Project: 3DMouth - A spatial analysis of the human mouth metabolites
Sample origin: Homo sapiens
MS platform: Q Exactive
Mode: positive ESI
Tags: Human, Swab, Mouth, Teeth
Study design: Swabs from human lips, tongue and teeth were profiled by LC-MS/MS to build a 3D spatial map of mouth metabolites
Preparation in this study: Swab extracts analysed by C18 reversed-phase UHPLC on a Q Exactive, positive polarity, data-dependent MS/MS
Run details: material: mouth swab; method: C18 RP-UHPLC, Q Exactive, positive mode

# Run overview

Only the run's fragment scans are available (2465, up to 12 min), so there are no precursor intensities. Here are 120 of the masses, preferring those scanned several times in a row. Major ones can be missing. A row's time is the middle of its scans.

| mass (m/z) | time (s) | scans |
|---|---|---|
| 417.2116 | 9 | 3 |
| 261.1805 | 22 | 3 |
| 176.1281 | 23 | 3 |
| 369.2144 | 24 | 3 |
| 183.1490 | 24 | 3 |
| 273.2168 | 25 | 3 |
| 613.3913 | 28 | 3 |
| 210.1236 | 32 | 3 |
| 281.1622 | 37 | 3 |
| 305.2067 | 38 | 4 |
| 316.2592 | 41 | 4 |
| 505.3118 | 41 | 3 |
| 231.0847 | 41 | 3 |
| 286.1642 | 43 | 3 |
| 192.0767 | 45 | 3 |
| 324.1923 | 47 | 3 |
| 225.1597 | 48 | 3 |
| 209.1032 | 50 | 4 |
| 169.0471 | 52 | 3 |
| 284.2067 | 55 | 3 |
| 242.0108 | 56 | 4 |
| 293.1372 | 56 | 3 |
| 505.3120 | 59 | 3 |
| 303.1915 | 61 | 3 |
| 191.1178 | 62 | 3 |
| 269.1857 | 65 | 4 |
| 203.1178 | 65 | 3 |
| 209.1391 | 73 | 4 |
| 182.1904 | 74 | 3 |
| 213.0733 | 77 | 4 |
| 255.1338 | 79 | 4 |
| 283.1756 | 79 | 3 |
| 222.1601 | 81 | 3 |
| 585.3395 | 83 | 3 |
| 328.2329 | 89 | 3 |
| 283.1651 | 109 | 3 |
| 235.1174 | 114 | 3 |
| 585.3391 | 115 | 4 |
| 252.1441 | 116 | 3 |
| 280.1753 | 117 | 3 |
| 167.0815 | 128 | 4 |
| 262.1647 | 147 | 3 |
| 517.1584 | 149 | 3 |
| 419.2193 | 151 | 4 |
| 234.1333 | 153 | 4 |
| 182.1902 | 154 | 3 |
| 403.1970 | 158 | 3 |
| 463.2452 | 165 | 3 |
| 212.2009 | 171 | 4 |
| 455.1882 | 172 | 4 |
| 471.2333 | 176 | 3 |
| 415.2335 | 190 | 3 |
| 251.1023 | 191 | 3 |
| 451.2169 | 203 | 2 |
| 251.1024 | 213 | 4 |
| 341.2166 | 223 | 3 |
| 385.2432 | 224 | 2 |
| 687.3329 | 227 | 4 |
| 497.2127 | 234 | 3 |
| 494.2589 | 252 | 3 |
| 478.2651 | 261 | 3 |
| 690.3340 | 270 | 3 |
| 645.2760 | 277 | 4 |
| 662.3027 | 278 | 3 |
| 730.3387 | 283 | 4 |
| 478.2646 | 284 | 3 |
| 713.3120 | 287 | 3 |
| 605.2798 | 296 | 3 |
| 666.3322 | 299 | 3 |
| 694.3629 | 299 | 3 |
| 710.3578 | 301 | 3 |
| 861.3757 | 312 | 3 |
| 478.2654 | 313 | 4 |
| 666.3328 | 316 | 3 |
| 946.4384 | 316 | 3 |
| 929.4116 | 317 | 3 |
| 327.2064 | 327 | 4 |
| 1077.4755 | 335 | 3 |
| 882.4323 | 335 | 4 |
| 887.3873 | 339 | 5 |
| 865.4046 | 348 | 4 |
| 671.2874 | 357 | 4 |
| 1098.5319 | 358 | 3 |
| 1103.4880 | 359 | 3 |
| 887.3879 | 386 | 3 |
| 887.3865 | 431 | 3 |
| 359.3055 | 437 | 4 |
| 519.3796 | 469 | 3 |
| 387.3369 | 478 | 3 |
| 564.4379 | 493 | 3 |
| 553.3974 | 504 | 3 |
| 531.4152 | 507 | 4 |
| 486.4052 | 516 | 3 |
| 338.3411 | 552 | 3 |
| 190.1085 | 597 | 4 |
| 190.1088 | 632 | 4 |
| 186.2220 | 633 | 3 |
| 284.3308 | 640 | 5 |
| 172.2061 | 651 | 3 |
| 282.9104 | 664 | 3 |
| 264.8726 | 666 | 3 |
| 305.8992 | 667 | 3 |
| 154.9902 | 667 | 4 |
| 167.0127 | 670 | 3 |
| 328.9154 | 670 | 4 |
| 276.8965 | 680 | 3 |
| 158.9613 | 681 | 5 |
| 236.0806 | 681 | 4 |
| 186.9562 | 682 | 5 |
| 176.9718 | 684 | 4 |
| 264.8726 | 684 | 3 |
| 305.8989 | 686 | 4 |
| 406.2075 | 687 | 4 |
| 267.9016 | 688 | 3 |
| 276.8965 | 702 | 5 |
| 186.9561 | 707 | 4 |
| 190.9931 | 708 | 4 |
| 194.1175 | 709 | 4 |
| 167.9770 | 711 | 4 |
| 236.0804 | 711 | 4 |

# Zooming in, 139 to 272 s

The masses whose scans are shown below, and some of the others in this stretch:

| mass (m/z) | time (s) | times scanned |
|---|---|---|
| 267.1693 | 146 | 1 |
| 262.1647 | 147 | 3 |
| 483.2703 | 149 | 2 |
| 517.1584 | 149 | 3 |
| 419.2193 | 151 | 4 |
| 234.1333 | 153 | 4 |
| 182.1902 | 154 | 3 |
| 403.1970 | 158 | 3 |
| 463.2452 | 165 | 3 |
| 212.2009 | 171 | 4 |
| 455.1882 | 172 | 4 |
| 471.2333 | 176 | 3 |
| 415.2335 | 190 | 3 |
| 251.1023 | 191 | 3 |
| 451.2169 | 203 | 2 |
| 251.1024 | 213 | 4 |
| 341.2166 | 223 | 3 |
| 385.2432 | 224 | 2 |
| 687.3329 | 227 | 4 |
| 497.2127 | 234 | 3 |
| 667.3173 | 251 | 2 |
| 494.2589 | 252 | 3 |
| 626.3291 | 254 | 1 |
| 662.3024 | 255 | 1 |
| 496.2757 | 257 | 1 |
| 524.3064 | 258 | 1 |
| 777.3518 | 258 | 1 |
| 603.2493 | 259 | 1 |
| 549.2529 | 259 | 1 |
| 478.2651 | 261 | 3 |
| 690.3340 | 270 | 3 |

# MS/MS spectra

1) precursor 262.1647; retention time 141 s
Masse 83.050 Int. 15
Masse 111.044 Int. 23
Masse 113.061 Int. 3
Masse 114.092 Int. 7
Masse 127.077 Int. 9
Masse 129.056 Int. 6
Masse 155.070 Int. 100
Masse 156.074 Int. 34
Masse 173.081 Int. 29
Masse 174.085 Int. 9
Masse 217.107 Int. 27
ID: Ion formula probably C12H24NO5+. This scan alone may not settle the call. Some main peaks are unassigned, so the spectrum may be mixed.

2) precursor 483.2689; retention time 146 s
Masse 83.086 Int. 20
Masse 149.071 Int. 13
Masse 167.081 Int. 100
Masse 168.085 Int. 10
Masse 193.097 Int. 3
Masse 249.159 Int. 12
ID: Ranked ion formulas (unconfirmed): C28H39N2O3S+ 0.12. Fragments with one fitting formula: 83.086 C6H11+.

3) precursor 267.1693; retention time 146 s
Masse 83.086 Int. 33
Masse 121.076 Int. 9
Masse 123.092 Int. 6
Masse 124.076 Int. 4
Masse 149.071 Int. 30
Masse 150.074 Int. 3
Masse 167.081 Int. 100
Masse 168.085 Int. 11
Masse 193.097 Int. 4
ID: Ion formula probably C14H23N2O3+. (p = 0.86).
Peaks: 193.097 C10H13N2O2+ loss of C4H10O; 167.081 C8H11N2O2+; 149.071 C8H9N2O+; 123.092 C7H11N2+; 121.076 C7H9N2+; 83.086 C6H11+

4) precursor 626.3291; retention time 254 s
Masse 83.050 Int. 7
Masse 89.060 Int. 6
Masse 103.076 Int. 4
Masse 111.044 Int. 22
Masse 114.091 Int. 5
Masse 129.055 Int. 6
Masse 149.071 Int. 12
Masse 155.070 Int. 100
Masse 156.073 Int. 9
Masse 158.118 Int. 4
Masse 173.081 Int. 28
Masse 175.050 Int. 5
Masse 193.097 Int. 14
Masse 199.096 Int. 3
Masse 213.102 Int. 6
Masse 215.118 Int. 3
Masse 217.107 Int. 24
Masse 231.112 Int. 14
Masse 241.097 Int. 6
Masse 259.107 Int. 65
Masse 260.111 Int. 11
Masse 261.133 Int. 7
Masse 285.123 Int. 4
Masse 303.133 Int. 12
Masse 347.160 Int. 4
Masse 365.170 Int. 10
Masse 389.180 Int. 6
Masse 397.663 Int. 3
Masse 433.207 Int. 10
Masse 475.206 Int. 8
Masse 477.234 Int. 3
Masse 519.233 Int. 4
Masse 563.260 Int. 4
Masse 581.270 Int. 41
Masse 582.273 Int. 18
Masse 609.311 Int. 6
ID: Ion formula probably C31H44N7O7+. This spectrum alone may not be enough to confirm it. (p = 0.52).
Peaks: 581.270 C29H37N6O7+ loss of C2H7N; 563.260 C29H35N6O6+; 259.107 C14H15N2O3+; 241.097 C14H13N2O2+; 231.112 C13H15N2O2+; 213.102 C13H13N2O+; 193.097 C10H13N2O2+; 175.050 C9H7N2O2+; 149.071 C8H9N2O+; 129.055 C6H9O3+; 114.091 C6H12NO+; 111.044 C6H7O2+; 83.050 C5H7O+

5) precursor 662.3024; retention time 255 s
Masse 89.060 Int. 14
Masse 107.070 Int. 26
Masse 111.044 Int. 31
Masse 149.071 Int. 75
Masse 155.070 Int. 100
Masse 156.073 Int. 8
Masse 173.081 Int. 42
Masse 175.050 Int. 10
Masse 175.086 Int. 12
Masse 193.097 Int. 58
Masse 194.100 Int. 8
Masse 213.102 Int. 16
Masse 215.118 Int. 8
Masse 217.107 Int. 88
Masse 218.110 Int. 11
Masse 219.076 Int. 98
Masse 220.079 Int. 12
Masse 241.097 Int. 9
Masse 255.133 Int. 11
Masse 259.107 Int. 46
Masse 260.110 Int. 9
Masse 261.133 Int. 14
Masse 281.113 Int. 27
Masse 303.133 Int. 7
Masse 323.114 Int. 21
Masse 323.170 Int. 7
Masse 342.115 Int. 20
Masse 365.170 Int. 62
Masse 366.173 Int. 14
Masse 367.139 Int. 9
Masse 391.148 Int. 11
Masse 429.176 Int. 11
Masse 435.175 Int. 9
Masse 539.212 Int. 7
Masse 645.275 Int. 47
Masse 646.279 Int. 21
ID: Ion formula probably C31H44N5O11+. (p = 0.63).
Peaks: 645.275 C31H41N4O11+ loss of NH3; 259.107 C14H15N2O3+; 255.133 C12H19N2O4+; 241.097 C14H13N2O2+; 219.076 C11H11N2O3+; 215.118 C13H15N2O+; 213.102 C13H13N2O+; 193.097 C10H13N2O2+; 175.050 C9H7N2O2+; 149.071 C8H9N2O+; 111.044 C6H7O2+; 107.070 C4H11O3+; 89.060 C4H9O2+

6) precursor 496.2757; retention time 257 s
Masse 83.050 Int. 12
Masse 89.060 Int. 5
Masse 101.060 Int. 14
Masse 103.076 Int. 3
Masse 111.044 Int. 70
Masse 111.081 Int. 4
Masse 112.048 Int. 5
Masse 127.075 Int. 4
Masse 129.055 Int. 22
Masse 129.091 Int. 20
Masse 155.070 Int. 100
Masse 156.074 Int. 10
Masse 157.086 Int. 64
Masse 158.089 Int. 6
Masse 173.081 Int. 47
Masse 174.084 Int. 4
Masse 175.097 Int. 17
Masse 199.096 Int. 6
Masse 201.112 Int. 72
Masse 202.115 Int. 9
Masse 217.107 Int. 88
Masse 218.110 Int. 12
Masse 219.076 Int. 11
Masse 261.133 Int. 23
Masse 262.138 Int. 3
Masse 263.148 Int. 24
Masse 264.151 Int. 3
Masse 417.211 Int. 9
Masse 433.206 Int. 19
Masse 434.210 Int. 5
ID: Ion formula probably C22H42NO11+. (p = 0.55).
Peaks: 433.206 C20H33O10+; 417.211 C20H33O9+; 263.148 C12H23O6+; 261.133 C12H21O6+; 217.107 C10H17O5+; 201.112 C10H17O4+; 199.096 C10H15O4+; 175.097 C8H15O4+; 157.086 C8H13O3+; 129.091 C7H13O2+; 129.055 C6H9O3+; 111.081 C7H11O+; 111.044 C6H7O2+; 101.060 C5H9O2+; 89.060 C4H9O2+; 83.050 C5H7O+

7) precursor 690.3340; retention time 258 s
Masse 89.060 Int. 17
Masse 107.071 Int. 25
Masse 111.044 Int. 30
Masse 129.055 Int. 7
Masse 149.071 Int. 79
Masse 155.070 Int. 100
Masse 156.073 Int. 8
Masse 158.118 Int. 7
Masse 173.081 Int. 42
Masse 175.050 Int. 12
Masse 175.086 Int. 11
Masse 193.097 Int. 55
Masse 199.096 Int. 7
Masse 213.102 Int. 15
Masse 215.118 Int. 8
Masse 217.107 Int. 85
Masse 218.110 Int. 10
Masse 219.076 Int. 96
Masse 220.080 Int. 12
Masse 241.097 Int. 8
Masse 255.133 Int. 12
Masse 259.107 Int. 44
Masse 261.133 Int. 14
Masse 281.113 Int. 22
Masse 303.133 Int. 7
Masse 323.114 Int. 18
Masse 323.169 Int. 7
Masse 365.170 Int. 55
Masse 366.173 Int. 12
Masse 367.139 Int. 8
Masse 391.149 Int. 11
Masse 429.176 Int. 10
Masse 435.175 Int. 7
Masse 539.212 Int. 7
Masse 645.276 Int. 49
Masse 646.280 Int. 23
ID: Mass differences fit C2H7N to 645.276. Fragments with one fitting formula: 107.071 C4H11O3+, 89.060 C4H9O2+. Commonly read as 89.060 (polyethylene glycol unit), though other structures fit.

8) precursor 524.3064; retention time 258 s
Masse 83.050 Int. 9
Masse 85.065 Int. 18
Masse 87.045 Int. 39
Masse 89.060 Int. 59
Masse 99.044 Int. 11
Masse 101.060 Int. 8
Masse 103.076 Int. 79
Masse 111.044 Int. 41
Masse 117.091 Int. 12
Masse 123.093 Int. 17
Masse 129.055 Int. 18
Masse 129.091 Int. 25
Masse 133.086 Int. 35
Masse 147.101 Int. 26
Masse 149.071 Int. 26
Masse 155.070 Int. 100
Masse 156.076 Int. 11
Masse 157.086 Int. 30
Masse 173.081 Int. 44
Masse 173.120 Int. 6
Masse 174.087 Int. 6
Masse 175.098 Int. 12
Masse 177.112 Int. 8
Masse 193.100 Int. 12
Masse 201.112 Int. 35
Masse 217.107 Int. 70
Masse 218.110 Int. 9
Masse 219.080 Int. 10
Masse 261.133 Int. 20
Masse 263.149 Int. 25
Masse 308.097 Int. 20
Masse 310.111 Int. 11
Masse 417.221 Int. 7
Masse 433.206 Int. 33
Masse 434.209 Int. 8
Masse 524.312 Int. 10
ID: Ion formula probably C24H46NO11+. (p = 0.54).
Peaks: 524.312 precursor; 310.111 C11H20NO9+; 308.097 C11H18NO9+; 263.149 C12H23O6+; 261.133 C12H21O6+; 219.080 C16H11O+; 217.107 C10H17O5+; 201.112 C10H17O4+; 193.100 C15H13+; 177.112 C8H17O4+; 175.098 C8H15O4+; 157.086 C8H13O3+; 147.101 C7H15O3+; 133.086 C6H13O3+; 129.091 C7H13O2+; 129.055 C6H9O3+; 117.091 C6H13O2+; 111.044 C6H7O2+; 103.076 C5H11O2+; 101.060 C5H9O2+; 99.044 C5H7O2+; 89.060 C4H9O2+; 87.045 C4H7O2+; 85.065 C5H9O+; 83.050 C5H7O+

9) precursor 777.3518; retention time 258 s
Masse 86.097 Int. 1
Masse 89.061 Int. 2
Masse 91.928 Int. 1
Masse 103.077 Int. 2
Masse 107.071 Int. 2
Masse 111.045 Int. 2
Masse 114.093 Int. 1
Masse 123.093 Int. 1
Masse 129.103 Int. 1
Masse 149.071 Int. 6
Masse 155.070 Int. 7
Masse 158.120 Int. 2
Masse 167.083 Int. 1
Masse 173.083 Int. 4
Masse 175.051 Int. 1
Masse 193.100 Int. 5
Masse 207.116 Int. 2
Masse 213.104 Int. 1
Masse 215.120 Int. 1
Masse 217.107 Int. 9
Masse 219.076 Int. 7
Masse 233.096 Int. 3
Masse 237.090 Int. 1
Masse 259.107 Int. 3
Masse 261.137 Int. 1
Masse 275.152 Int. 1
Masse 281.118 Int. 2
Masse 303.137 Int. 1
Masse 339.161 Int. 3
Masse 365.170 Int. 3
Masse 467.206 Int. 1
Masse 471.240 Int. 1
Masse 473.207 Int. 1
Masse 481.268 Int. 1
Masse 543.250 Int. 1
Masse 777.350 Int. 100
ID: Likely formula C18H28O9 ([2M+H]+, ion C36H57O18+). Another ion of the same compound would help confirm this. (p = 0.82).
Peaks: 777.350 precursor; 543.250 C26H39O12+; 481.268 C22H41O11+; 473.207 C22H33O11+; 471.240 C20H39O12+; 339.161 C21H23O4+; 303.137 C21H19O2+; 281.118 C18H17O3+; 275.152 C13H23O6+; 237.090 C16H13O2+; 233.096 C17H13O+; 217.107 C10H17O5+; 207.116 C16H15+; 193.100 C15H13+; 111.045 C6H7O2+; 107.071 C4H11O3+; 103.077 C5H11O2+; 89.061 C4H9O2+

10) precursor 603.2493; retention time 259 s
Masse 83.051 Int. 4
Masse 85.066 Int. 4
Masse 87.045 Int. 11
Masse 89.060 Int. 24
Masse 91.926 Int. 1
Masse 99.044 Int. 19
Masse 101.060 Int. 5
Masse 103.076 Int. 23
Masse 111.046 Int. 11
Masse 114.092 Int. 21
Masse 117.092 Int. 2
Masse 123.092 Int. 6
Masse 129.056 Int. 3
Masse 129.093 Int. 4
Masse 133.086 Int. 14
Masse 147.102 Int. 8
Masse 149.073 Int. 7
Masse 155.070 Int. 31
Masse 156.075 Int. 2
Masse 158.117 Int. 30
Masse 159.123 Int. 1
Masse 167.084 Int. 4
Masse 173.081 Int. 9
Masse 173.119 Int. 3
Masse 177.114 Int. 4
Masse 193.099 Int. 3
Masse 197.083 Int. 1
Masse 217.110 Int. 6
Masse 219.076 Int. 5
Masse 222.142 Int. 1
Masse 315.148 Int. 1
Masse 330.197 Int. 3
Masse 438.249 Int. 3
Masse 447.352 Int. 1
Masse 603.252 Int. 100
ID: Fragments with one fitting formula: 129.093 C7H13O2+, 111.046 C6H7O2+, 89.060 C4H9O2+, 87.045 C4H7O2+, 83.051 C5H7O+. Commonly read as 89.060 (polyethylene glycol unit), though other structures fit.

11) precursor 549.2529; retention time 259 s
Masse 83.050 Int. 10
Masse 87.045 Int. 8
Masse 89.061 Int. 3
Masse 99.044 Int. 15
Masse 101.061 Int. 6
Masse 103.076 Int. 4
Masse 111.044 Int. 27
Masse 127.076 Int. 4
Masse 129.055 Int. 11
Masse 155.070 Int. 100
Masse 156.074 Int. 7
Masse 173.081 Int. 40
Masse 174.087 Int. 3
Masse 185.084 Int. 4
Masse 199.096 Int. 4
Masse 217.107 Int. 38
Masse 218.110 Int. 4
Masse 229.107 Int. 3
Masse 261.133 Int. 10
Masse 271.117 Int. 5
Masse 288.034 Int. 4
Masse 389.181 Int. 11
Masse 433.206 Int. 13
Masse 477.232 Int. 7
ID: Ranked ion formulas (unconfirmed): C25H41O13+ 0.49. Fragments with one fitting formula: 101.061 C5H9O2+, 87.045 C4H7O2+.

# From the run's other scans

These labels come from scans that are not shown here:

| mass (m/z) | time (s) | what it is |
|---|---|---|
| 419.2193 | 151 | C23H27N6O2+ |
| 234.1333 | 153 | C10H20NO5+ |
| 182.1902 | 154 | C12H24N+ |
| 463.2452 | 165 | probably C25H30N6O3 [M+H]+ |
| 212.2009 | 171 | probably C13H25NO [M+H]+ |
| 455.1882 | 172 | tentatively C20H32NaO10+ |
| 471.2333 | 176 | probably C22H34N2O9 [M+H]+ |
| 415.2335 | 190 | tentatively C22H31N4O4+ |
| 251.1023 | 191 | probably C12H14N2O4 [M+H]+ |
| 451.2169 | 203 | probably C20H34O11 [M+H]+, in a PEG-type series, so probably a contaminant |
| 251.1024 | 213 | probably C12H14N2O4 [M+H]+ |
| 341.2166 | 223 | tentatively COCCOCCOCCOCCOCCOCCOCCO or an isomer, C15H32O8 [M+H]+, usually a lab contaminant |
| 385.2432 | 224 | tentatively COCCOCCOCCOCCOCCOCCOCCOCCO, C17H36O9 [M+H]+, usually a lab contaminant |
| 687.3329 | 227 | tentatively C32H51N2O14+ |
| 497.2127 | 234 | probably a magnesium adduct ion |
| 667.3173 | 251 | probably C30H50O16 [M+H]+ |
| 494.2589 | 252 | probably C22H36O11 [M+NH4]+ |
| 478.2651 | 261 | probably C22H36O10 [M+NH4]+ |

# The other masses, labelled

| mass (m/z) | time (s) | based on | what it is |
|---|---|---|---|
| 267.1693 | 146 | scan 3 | tentatively C14H23N2O3+ |
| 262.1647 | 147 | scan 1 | tentatively C12H24NO5+ (the spectrum may be mixed) |
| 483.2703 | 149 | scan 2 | unknown |
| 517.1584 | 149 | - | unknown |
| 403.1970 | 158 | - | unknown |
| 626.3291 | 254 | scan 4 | tentatively C31H44N7O7+ |
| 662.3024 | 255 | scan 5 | tentatively C31H44N5O11+ |
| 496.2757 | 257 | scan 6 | tentatively C22H42NO11+ |
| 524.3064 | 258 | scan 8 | tentatively C24H46NO11+ |
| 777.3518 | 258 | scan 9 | probably C18H28O9 [2M+H]+ |
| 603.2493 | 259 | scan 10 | unknown |
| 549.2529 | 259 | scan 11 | unknown |
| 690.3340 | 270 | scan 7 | unknown |